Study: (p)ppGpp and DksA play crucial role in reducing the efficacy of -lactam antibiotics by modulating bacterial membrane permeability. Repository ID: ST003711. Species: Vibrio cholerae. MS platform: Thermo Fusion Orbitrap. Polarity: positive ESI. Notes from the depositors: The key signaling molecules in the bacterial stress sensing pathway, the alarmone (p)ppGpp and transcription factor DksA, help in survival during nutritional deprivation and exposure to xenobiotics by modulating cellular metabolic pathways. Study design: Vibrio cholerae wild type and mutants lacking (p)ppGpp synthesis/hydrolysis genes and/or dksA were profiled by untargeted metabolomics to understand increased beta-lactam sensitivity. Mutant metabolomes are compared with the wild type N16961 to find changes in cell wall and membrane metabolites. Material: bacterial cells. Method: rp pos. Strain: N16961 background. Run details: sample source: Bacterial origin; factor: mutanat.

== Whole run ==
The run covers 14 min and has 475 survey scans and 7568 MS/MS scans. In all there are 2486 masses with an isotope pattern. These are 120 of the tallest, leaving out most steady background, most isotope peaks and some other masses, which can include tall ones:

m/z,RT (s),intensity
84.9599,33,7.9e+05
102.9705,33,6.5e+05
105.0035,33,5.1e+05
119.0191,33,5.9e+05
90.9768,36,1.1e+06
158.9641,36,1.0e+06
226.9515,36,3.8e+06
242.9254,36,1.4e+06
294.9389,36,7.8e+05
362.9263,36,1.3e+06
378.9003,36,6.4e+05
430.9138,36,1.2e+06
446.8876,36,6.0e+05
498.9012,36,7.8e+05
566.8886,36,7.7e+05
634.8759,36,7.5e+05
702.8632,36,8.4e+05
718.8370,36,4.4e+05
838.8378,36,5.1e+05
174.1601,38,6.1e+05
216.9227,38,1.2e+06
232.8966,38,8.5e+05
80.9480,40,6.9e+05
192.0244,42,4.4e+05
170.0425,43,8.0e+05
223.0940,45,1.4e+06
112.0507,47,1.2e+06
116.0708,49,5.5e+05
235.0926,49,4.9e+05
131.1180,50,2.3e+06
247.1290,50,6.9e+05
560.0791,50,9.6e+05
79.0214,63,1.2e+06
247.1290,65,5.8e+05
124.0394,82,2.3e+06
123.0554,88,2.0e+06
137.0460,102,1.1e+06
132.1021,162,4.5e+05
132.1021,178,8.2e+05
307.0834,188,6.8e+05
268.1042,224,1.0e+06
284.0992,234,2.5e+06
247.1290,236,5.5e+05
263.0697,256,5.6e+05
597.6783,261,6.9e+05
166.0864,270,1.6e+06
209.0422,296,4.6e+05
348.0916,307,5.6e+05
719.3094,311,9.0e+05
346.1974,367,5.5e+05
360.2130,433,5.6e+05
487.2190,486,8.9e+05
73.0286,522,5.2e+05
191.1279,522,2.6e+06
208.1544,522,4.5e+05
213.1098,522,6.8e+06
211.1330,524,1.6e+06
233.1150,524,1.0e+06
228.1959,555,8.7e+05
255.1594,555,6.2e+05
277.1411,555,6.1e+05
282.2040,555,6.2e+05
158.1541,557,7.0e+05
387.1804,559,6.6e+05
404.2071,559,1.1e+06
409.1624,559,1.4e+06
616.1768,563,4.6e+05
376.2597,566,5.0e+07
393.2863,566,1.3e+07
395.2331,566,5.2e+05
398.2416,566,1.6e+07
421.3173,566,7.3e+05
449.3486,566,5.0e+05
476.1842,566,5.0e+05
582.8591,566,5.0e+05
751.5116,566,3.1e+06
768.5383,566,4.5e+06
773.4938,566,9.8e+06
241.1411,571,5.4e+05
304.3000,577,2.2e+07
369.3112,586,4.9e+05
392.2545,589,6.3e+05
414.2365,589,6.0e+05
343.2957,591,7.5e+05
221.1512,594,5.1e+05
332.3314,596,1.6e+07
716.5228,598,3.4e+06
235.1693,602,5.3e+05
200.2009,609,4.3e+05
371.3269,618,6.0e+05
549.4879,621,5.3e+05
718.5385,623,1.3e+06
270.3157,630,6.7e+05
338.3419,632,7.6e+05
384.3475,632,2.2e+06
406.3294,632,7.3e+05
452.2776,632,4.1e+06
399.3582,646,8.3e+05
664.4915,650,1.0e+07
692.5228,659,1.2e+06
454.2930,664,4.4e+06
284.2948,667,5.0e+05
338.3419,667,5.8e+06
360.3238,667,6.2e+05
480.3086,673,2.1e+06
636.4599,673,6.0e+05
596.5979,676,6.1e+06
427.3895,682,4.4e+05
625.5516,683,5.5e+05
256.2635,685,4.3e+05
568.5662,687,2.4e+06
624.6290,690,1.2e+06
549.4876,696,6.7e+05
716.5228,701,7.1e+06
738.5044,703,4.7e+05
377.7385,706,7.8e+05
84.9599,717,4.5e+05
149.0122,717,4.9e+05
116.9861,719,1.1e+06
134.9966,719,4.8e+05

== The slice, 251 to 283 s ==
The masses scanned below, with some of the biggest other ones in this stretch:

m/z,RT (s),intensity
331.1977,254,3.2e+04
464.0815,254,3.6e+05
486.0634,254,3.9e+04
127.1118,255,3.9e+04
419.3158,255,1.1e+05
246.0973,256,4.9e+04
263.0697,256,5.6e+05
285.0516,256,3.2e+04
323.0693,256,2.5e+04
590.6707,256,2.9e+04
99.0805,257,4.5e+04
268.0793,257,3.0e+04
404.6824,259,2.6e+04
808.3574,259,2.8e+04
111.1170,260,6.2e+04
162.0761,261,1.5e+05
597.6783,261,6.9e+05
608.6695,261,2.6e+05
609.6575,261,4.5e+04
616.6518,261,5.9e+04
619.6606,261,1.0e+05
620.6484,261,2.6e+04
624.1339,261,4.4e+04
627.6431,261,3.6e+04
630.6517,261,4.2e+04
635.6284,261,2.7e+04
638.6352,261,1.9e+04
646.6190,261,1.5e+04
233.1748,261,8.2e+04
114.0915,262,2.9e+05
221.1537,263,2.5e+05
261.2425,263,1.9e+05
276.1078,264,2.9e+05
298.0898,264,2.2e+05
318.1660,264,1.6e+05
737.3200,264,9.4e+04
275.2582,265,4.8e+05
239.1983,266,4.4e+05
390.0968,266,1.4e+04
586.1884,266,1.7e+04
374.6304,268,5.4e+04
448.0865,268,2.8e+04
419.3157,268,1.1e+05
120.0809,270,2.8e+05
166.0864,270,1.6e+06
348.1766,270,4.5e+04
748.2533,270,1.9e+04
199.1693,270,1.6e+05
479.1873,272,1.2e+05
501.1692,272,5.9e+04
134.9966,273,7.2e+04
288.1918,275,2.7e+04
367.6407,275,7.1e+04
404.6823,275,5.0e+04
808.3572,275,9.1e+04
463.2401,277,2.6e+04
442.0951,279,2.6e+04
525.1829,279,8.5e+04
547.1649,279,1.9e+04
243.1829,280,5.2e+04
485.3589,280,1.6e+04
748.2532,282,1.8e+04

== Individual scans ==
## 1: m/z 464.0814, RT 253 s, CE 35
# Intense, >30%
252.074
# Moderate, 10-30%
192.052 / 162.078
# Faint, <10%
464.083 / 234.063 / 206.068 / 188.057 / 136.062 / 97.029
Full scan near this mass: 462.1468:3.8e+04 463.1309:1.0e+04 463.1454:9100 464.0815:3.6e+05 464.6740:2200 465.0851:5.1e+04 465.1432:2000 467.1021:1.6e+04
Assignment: [M+H]+ of 2-[[9-[(2S,3S,4R,5R)-3,4-dihydroxy-5-(phosphonooxymethyl)oxolan-2-yl]purin-6-yl]amino]butanedioic acid (C14H18N5O11P); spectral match. O=C(O)CC(Nc1ncnc2c1ncn2C1OC(COP(=O)(O)O)C(O)C1O)C(=O)O.
Fragment ions: m/z 97.029 C5H5O2+ | m/z 136.062 C5H6N5+ protonated adenine | m/z 162.078 C7H8N5+ | m/z 188.057 C8H6N5O+ | m/z 192.052 C7H6N5O2+ | m/z 234.063 C9H8N5O3+ | m/z 252.074 C9H10N5O4+ (*n1cnc2c(NC(CC(=O)O)C(=O)O)ncnc21) | m/z 464.083 C14H19N5O11P+ precursor

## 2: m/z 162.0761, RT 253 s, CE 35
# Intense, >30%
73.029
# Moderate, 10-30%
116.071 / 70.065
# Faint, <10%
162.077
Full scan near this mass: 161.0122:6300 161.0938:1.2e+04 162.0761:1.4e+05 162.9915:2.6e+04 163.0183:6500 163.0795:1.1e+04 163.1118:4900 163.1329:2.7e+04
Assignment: Ion formula C6H12NO4+; adduct and structure open. (p = 0.99).
Fragment ions: m/z 70.065 C4H8N+ | m/z 73.029 C3H5O2+ | m/z 116.071 C5H10NO2+ | m/z 162.077 C6H12NO4+ precursor

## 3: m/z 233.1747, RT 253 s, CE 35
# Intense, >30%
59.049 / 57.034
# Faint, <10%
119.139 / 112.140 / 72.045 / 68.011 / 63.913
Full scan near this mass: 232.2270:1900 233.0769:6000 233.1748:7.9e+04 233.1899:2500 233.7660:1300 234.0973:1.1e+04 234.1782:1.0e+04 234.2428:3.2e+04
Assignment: Ion formula C12H25O4+; adduct and structure open. (p = 0.98).
Fragment ions: m/z 57.034 C3H5O+ | m/z 59.049 C3H7O+
Chance of each structure: C=CCOCC(C)OCC(C)OCC(C)O as [M+H]+: 5% | Tetrapropylene glycol, CC(O)COC(C)COC(C)COC(C)CO as [M+H-H2O]+: 5% | none of these: 90%

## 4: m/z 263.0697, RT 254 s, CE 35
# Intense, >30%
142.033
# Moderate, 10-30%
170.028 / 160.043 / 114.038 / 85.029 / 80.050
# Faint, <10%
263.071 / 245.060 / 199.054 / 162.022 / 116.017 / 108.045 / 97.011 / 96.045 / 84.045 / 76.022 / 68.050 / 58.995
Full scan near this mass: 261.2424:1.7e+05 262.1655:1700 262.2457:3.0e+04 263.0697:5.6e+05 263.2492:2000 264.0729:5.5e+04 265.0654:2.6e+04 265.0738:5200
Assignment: Ion formula C9H15N2O5S+; adduct and structure open. (p = 0.99). Class: Carboxylic acids and derivatives.
Fragment ions: m/z 58.995 C2H3S+ | m/z 76.022 C2H6NS+ | m/z 80.050 C5H6N+ | m/z 84.045 C4H6NO+ | m/z 85.029 C4H5O2+ | m/z 97.011 C5H5S+ | m/z 114.038 C5H8NS+ | m/z 116.017 C4H6NOS+ | m/z 142.033 C6H8NOS+ | m/z 160.043 C6H10NO2S+ | m/z 170.028 C7H8NO2S+ | m/z 199.054 C8H11N2O2S+ | m/z 245.060 C9H13N2O4S+ | m/z 263.071 C9H15N2O5S+ precursor
Chance of each structure for C9H16N2O6S [M+H-H2O]+: O=C(O)CCC(O)NC(CS)C(=O)NCC(=O)O (in silico): 16% | none of these: 84%

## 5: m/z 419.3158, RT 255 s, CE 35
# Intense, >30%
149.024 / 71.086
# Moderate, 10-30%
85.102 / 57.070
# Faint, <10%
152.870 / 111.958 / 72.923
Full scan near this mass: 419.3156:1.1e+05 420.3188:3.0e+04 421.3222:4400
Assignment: Best formula C26H42O4 as [M+H]+; not identified further.
Fragment ions: m/z 57.070 C4H9+ | m/z 71.086 C5H11+ | m/z 85.102 C6H13+ | m/z 149.024 C8H5O3+

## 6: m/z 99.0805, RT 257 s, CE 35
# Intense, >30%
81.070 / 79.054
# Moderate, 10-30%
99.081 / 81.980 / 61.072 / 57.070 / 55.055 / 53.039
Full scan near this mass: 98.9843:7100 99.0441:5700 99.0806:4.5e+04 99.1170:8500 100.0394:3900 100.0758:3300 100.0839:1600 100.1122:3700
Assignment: Likely formula C6H10O ([M+H]+, ion C6H11O+). (p = 0.75).
Fragment ions: m/z 53.039 C4H5+ | m/z 55.055 C4H7+ | m/z 57.070 C4H9+ | m/z 81.070 C6H9+ | m/z 99.081 C6H11O+ precursor
Chance of each structure for C6H10O [M+H]+: Cyclohexanone, O=C1CCCCC1: 21% | 3-methylcyclopentanone, CC1CCC(=O)C1: 8% | 4-hexen-3-one, CC=CC(=O)CC: 7% | none of these: 64%

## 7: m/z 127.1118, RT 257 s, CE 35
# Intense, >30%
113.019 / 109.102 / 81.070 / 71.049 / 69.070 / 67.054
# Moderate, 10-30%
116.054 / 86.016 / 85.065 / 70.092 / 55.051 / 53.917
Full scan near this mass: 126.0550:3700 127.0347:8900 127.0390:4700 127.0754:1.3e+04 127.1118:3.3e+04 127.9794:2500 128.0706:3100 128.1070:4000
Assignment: Likely formula C8H14O ([M+H]+, ion C8H15O+). (p = 0.89).
Fragment ions: m/z 67.054 C5H7+ | m/z 69.070 C5H9+ | m/z 71.049 C4H7O+ | m/z 81.070 C6H9+ | m/z 85.065 C5H9O+ | m/z 109.102 C8H13+

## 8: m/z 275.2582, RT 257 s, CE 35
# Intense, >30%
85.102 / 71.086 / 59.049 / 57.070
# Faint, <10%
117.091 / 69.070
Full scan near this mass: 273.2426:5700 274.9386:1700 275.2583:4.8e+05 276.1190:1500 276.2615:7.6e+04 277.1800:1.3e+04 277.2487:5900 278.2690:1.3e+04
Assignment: Likely formula C16H34O3 ([M+H]+, ion C16H35O3+). (p = 0.99).
Fragment ions: m/z 57.070 C4H9+ | m/z 59.049 C3H7O+ | m/z 69.070 C5H9+ | m/z 71.086 C5H11+ | m/z 85.102 C6H13+ | m/z 117.091 C6H13O2+
Chance of each structure for C16H34O3 [M+H]+: 1-(1-decoxypropan-2-yloxy)propan-2-ol, CCCCCCCCCCOCC(C)OCC(C)O: 11% | CC(C)CCCC(C)CCOCC(C)OCC(C)O (in silico): 8% | none of these: 81%

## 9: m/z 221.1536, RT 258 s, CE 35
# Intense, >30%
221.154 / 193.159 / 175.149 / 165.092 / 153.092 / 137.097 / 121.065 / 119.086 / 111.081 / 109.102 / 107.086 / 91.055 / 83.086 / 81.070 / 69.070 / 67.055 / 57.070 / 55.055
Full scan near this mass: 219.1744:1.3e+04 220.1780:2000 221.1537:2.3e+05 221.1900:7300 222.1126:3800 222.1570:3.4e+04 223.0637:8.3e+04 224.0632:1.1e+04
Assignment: Ion formula C14H21O2+; adduct and structure open. (p = 1.00).
Fragment ions: m/z 55.055 C4H7+ | m/z 57.070 C4H9+ | m/z 67.055 C5H7+ | m/z 69.070 C5H9+ | m/z 81.070 C6H9+ | m/z 83.086 C6H11+ | m/z 91.055 C7H7+ | m/z 107.086 C8H11+ | m/z 109.102 C8H13+ | m/z 111.081 C7H11O+ | m/z 119.086 C9H11+ | m/z 121.065 C8H9O+ | m/z 137.097 C9H13O+ | m/z 153.092 C9H13O2+ | m/z 165.092 C10H13O2+ | m/z 175.149 C13H19+ | m/z 193.159 C13H21O+ | m/z 221.154 C14H21O2+ precursor

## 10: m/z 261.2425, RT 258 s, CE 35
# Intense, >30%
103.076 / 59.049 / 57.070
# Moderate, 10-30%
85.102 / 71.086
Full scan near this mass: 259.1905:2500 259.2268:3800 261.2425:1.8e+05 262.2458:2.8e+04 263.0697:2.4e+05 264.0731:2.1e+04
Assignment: Likely formula C15H32O3 ([M+H]+, ion C15H33O3+). (p = 0.97). Class: Organooxygen compounds.
Fragment ions: m/z 57.070 C4H9+ | m/z 59.049 C3H7O+ | m/z 71.086 C5H11+ | m/z 85.102 C6H13+ | m/z 103.076 C5H11O2+
Chance of each structure for C15H32O3 [M+H]+: 1-[2-(2-methoxyethoxy)ethoxy]decane, CCCCCCCCCCOCCOCCOC: 45% | none of these: 55%

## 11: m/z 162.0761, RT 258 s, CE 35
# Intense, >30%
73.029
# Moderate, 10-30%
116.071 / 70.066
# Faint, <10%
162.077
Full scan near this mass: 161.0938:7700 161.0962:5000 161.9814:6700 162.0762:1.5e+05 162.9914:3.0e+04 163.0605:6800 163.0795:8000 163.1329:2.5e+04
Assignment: Ion formula C6H12NO4+; adduct and structure open. (p = 0.99).
Fragment ions: m/z 70.066 C4H8N+ | m/z 73.029 C3H5O2+ | m/z 116.071 C5H10NO2+ | m/z 162.077 C6H12NO4+ precursor

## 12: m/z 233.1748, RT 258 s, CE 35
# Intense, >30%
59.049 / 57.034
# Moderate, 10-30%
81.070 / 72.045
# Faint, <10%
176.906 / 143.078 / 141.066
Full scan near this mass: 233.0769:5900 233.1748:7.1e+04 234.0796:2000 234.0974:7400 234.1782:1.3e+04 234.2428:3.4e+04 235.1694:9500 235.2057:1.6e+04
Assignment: Ion formula C12H25O4+; adduct and structure open. (p = 0.98).
Fragment ions: m/z 57.034 C3H5O+ | m/z 59.049 C3H7O+ | m/z 81.070 C6H9+
Chance of each structure: C=CCOCC(C)OCC(C)OCC(C)O as [M+H]+: 5% | Tetrapropylene glycol, CC(O)COC(C)COC(C)COC(C)CO as [M+H-H2O]+: 5% | none of these: 90%

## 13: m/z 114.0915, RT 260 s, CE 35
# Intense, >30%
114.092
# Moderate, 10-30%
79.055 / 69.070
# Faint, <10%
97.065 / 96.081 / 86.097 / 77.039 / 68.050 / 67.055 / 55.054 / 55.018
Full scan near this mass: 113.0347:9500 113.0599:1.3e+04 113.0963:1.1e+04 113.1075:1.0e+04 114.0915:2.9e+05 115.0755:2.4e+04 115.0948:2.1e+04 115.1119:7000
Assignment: Ion formula C6H12NO+; adduct and structure open. (p = 1.00).
Fragment ions: m/z 55.018 C3H3O+ | m/z 55.054 C4H7+ | m/z 67.055 C5H7+ | m/z 68.050 C4H6N+ | m/z 69.070 C5H9+ | m/z 79.055 C6H7+ | m/z 86.097 C5H12N+ | m/z 96.081 C6H10N+ | m/z 97.065 C6H9O+ | m/z 114.092 C6H12NO+ precursor

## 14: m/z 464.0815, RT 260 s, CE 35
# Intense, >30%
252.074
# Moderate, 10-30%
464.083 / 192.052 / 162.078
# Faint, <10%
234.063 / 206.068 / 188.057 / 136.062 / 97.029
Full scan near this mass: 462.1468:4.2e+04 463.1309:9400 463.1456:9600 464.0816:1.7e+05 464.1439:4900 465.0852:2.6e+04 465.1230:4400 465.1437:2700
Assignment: Putatively 2-[[9-[(2S,3S,4R,5R)-3,4-dihydroxy-5-(phosphonooxymethyl)oxolan-2-yl]purin-6-yl]amino]butanedioic acid (C14H18N5O11P, [M+H]+): O=C(O)CC(Nc1ncnc2c1ncn2C1OC(COP(=O)(O)O)C(O)C1O)C(=O)O.
Fragment ions: m/z 97.029 C5H5O2+ | m/z 136.062 C5H6N5+ protonated adenine | m/z 162.078 C7H8N5+ | m/z 188.057 C8H6N5O+ | m/z 252.074 C9H10N5O4+ (*n1cnc2c(NC(CC(=O)O)C(=O)O)ncnc21) | m/z 464.083 C14H19N5O11P+ precursor

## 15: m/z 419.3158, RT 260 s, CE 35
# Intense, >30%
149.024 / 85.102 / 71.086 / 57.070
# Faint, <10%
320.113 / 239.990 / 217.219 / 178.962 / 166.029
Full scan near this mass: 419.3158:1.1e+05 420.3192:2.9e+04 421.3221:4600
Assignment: C26H43O4+ fits the precursor's mass; [M+H]+ of C26H42O4. Structure not assigned.
Fragment ions: m/z 57.070 C4H9+ | m/z 71.086 C5H11+ | m/z 85.102 C6H13+ | m/z 149.024 C8H5O3+

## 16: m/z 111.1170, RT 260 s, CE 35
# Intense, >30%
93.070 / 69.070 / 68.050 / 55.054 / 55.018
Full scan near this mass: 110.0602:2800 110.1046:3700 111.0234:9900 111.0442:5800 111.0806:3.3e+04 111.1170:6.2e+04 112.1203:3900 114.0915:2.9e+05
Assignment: Ion formula C8H15+; adduct and structure open. (p = 1.00).
Fragment ions: m/z 55.054 C4H7+ | m/z 69.070 C5H9+

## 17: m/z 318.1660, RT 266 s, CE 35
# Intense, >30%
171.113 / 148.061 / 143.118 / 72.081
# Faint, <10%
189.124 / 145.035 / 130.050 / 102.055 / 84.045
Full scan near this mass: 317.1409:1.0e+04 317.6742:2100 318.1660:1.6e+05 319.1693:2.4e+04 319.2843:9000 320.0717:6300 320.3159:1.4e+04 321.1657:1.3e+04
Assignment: Likely formula C13H23N3O6 ([M+H]+, ion C13H24N3O6+). (p = 0.99). Class: Polypeptides.
Fragment ions: m/z 72.081 C4H10N+ | m/z 84.045 C4H6NO+ | m/z 102.055 C4H8NO2+ | m/z 130.050 C5H8NO3+ | m/z 143.118 C7H15N2O+ | m/z 148.061 C5H10NO4+ | m/z 171.113 C8H15N2O2+
Chance of each structure for C13H23N3O6 [M+H]+: Ala-Val-Glu, CC(N)C(=O)NC(C(=O)NC(CCC(=O)O)C(=O)O)C(C)C: 47% | none of these: 53%

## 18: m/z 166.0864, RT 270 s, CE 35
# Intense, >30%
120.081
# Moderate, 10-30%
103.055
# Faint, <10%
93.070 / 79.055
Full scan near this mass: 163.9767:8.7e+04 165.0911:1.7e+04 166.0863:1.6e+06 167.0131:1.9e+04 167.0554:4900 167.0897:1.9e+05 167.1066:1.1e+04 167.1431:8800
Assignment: Neutral formula C9H11NO2 ([M+H]+); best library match Phenylalanine, SMILES NC(Cc1ccccc1)C(=O)O. Class: Organic acids and derivatives > Carboxylic acids and derivatives.
Fragment ions: m/z 79.055 C6H7+ | m/z 93.070 C7H9+ | m/z 103.055 C8H7+ | m/z 120.081 C8H10N+

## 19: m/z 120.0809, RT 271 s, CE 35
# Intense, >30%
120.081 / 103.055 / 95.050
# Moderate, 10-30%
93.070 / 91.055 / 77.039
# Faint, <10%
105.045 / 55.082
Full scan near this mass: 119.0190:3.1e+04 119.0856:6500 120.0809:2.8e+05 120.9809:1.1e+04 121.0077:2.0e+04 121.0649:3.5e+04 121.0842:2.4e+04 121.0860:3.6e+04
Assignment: Appears at about the same time as scan 18, whose fragments include this mass, so it may be a piece formed before the scan. From this scan alone: Ion formula C8H10N+; adduct and structure open. May be an in-source fragment. (p = 1.00).
Fragment ions: m/z 77.039 C6H5+ | m/z 91.055 C7H7+ | m/z 93.070 C7H9+ | m/z 103.055 C8H7+ | m/z 120.081 C8H10N+ precursor

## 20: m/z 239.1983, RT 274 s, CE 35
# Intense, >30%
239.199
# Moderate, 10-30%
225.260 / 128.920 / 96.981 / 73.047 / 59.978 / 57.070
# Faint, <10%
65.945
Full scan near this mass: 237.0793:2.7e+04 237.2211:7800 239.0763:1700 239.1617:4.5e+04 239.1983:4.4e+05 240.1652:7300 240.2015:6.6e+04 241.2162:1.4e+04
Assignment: Ion formula C13H28NaO2+; adduct and structure open. This ion alone may not settle the call.

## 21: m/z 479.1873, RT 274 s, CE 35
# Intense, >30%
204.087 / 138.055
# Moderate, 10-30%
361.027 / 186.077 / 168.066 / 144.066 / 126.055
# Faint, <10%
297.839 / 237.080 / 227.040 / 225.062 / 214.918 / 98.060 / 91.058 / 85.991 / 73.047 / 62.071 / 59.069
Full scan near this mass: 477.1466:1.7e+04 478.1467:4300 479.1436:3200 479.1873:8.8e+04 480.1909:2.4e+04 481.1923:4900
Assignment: [M+H-H2O]+ of C19H32N2O13; probably (NAG)(NAM)-None, CC(=O)NC1C(OC2C(CO)OC(O)C(NC(C)=O)C2OC(C)C(=O)O)OC(CO)C(O)C1O or a near isomer. (p = 0.80).
Fragment ions: m/z 98.060 C5H8NO+ | m/z 126.055 C6H8NO2+ | m/z 138.055 C7H8NO2+ | m/z 144.066 C6H10NO3+ | m/z 168.066 C8H10NO3+ | m/z 186.077 C8H12NO4+ | m/z 204.087 C8H14NO5+ | m/z 225.062 C7H13O8+
Chance of each structure: (NAG)(NAM)-None, CC(=O)NC1C(OC2C(CO)OC(O)C(NC(C)=O)C2OC(C)C(=O)O)OC(CO)C(O)C1O as [M+H-H2O]+: 47% | (NAG)(anNAM)-None, CC(=O)NC1C(OC2C3COC(O3)C(NC(C)=O)C2OC(C)C(=O)O)OC(CO)C(O)C1O as [M+H]+: 7% | beta-MurNAc-(1->4)-GlcpNAc, CC(=O)NC1C(O)OC(CO)C(OC2OC(CO)C(O)C(OC(C)C(=O)O)C2NC(C)=O)C1O as [M+H-H2O]+: 7% | CC(=O)NC1C(OC(=O)C(C)OC2C(O)C(CO)OC(O)C2NC(C)=O)OC(CO)C(O)C1O as [M+H-H2O]+: 3% | none of these: 36%

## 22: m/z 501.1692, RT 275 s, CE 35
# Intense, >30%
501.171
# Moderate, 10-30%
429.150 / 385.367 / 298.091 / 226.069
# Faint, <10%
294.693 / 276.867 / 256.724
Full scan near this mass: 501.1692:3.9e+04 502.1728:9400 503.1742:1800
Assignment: [M+Na]+ of C19H30N2O12; a weak lead is (NAG)(anNAM)-None, CC(=O)NC1C(OC2C3COC(O3)C(NC(C)=O)C2OC(C)C(=O)O)OC(CO)C(O)C1O or something close to it. This scan alone may not settle the call. (p = 0.66).
Fragment ions: m/z 226.069 C8H13NNaO5+ | m/z 298.091 C11H17NNaO7+ | m/z 429.150 C16H26N2NaO10+ | m/z 501.171 C19H30N2NaO12+ precursor
Chance of each structure for C19H30N2O12 [M+Na]+: (NAG)(anNAM)-None, CC(=O)NC1C(OC2C3COC(O3)C(NC(C)=O)C2OC(C)C(=O)O)OC(CO)C(O)C1O: 28% | none of these: 72%

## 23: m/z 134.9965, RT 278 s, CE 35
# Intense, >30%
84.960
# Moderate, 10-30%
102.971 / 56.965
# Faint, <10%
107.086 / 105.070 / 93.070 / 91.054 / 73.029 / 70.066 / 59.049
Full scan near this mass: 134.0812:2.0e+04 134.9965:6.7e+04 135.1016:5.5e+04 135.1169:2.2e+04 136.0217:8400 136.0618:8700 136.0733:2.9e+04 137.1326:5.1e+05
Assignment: Reads as inorganic or metal-containing ion. (p = 0.80) The spectrum may be mixed.

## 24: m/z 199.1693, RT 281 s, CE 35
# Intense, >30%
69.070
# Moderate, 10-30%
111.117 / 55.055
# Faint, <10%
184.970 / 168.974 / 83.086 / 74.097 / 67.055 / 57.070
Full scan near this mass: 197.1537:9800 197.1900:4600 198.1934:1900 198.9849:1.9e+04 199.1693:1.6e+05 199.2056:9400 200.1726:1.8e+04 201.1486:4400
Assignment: Likely formula C12H22O2 ([M+H]+, ion C12H23O2+). (p = 0.87).
Fragment ions: m/z 55.055 C4H7+ | m/z 57.070 C4H9+ | m/z 69.070 C5H9+ | m/z 83.086 C6H11+ | m/z 111.117 C8H15+

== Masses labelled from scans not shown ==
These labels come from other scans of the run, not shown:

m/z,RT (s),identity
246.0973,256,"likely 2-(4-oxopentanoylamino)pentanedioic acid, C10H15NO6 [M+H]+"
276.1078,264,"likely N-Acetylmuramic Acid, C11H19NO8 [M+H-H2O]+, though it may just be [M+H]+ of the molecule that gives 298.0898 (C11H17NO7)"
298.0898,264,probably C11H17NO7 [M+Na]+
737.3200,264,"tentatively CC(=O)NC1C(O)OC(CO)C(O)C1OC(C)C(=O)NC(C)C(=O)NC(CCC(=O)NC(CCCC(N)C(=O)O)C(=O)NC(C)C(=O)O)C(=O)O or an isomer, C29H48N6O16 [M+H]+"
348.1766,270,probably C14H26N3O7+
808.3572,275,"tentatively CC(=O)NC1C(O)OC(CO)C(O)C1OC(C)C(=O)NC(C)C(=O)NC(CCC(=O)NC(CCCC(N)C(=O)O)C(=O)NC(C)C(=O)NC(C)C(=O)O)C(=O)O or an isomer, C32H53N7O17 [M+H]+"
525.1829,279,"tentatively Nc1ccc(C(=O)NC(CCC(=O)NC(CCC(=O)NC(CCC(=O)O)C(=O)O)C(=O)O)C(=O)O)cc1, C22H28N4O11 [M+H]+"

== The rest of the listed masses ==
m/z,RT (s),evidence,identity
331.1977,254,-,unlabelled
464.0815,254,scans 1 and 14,"putatively 2-[[9-[(2S,3S,4R,5R)-3,4-dihydroxy-5-(phosphonooxymethyl)oxolan-2-yl]purin-6-yl]amino]butanedioic acid, C14H18N5O11P [M+H]+"
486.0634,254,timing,probably [M+Na]+ of the molecule that gives 464.0815 (C14H18N5O11P)
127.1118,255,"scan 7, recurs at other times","probably C8H14O [M+H]+ (perhaps background, or a peak's tail)"
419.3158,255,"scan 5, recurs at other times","probably C26H42O4 [M+H]+ (perhaps background, or a peak's tail)"
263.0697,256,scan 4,C9H15N2O5S+
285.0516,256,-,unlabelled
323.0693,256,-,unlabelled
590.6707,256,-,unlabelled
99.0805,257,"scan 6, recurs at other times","probably C6H10O [M+H]+ (perhaps background, or a peak's tail)"
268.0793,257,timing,probably [M+Na]+ of the molecule that gives 246.0973 (likely 2-(4-oxopentanoylamino)pentanedioic acid)
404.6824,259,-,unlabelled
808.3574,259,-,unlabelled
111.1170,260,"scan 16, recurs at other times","C8H15+ (perhaps background, or a peak's tail)"
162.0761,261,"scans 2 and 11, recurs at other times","C6H12NO4+ (perhaps background, or a peak's tail)"
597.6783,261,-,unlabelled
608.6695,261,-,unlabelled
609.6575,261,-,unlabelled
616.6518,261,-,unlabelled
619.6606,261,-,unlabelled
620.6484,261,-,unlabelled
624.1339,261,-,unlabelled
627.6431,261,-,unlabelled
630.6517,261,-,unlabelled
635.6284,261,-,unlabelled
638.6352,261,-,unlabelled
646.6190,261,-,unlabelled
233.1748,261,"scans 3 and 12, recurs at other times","C12H25O4+ (perhaps background, or a peak's tail)"
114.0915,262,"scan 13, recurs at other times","C6H12NO+ (perhaps background, or a peak's tail)"
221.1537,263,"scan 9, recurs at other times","C14H21O2+ (perhaps background, or a peak's tail)"
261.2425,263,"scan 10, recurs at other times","probably C15H32O3 [M+H]+ (perhaps background, or a peak's tail)"
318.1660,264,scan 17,probably C13H23N3O6 [M+H]+
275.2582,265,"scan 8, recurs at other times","probably C16H34O3 [M+H]+ (perhaps background, or a peak's tail)"
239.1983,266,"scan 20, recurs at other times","probably C13H28NaO2+ (perhaps background, or a peak's tail)"
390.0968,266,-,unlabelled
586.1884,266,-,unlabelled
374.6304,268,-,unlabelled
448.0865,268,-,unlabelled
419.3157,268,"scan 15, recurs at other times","probably C26H42O4 [M+H]+ (perhaps background, or a peak's tail)"
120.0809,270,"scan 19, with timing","C8H10N+, probably an in-source fragment of the molecule that gives 166.0864 (putatively Phenylalanine)"
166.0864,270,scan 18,"putatively Phenylalanine, C9H11NO2 [M+H]+"
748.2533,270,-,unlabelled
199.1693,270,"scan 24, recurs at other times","probably C12H22O2 [M+H]+ (perhaps background, or a peak's tail)"
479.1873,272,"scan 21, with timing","likely (NAG)(NAM)-None or an isomer, C19H32N2O13 [M+H-H2O]+, though it may just be [M+H]+ of the molecule that gives 501.1692 (tentatively (NAG)(anNAM)-None or an isomer)"
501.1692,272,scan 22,"tentatively (NAG)(anNAM)-None or an isomer, C19H30N2O12 [M+Na]+"
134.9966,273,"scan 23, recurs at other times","probably an inorganic or metal-containing ion (perhaps background, or a peak's tail)"
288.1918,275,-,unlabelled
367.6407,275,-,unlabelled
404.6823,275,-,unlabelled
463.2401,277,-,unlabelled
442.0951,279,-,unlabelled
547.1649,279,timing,probably [M+Na]+ of the molecule that gives 525.1829 (C22H28N4O11)
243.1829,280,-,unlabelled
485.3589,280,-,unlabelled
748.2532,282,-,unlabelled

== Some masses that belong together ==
- At 254 s, 2 masses probably come from one molecule, putatively 2-[[9-[(2S,3S,4R,5R)-3,4-dihydroxy-5-(phosphonooxymethyl)oxolan-2-yl]purin-6-yl]amino]butanedioic acid (C14H18N5O11P): 464.0815 [M+H]+ and 486.0634 [M+Na]+.
- At 256 s, 2 masses probably come from one molecule, likely 2-(4-oxopentanoylamino)pentanedioic acid (C10H15NO6): 246.0973 [M+H]+ and 268.0793 [M+Na]+.
- At 270 s, 2 masses probably come from one molecule, putatively Phenylalanine (C9H11NO2): 166.0864 [M+H]+ and 120.0809 fragment.
- At 279 s, 2 masses probably come from one molecule, tentatively Nc1ccc(C(=O)NC(CCC(=O)NC(CCC(=O)NC(CCC(=O)O)C(=O)O)C(=O)O)C(=O)O)cc1 (C22H28N4O11): 525.1829 [M+H]+ and 547.1649 [M+Na]+.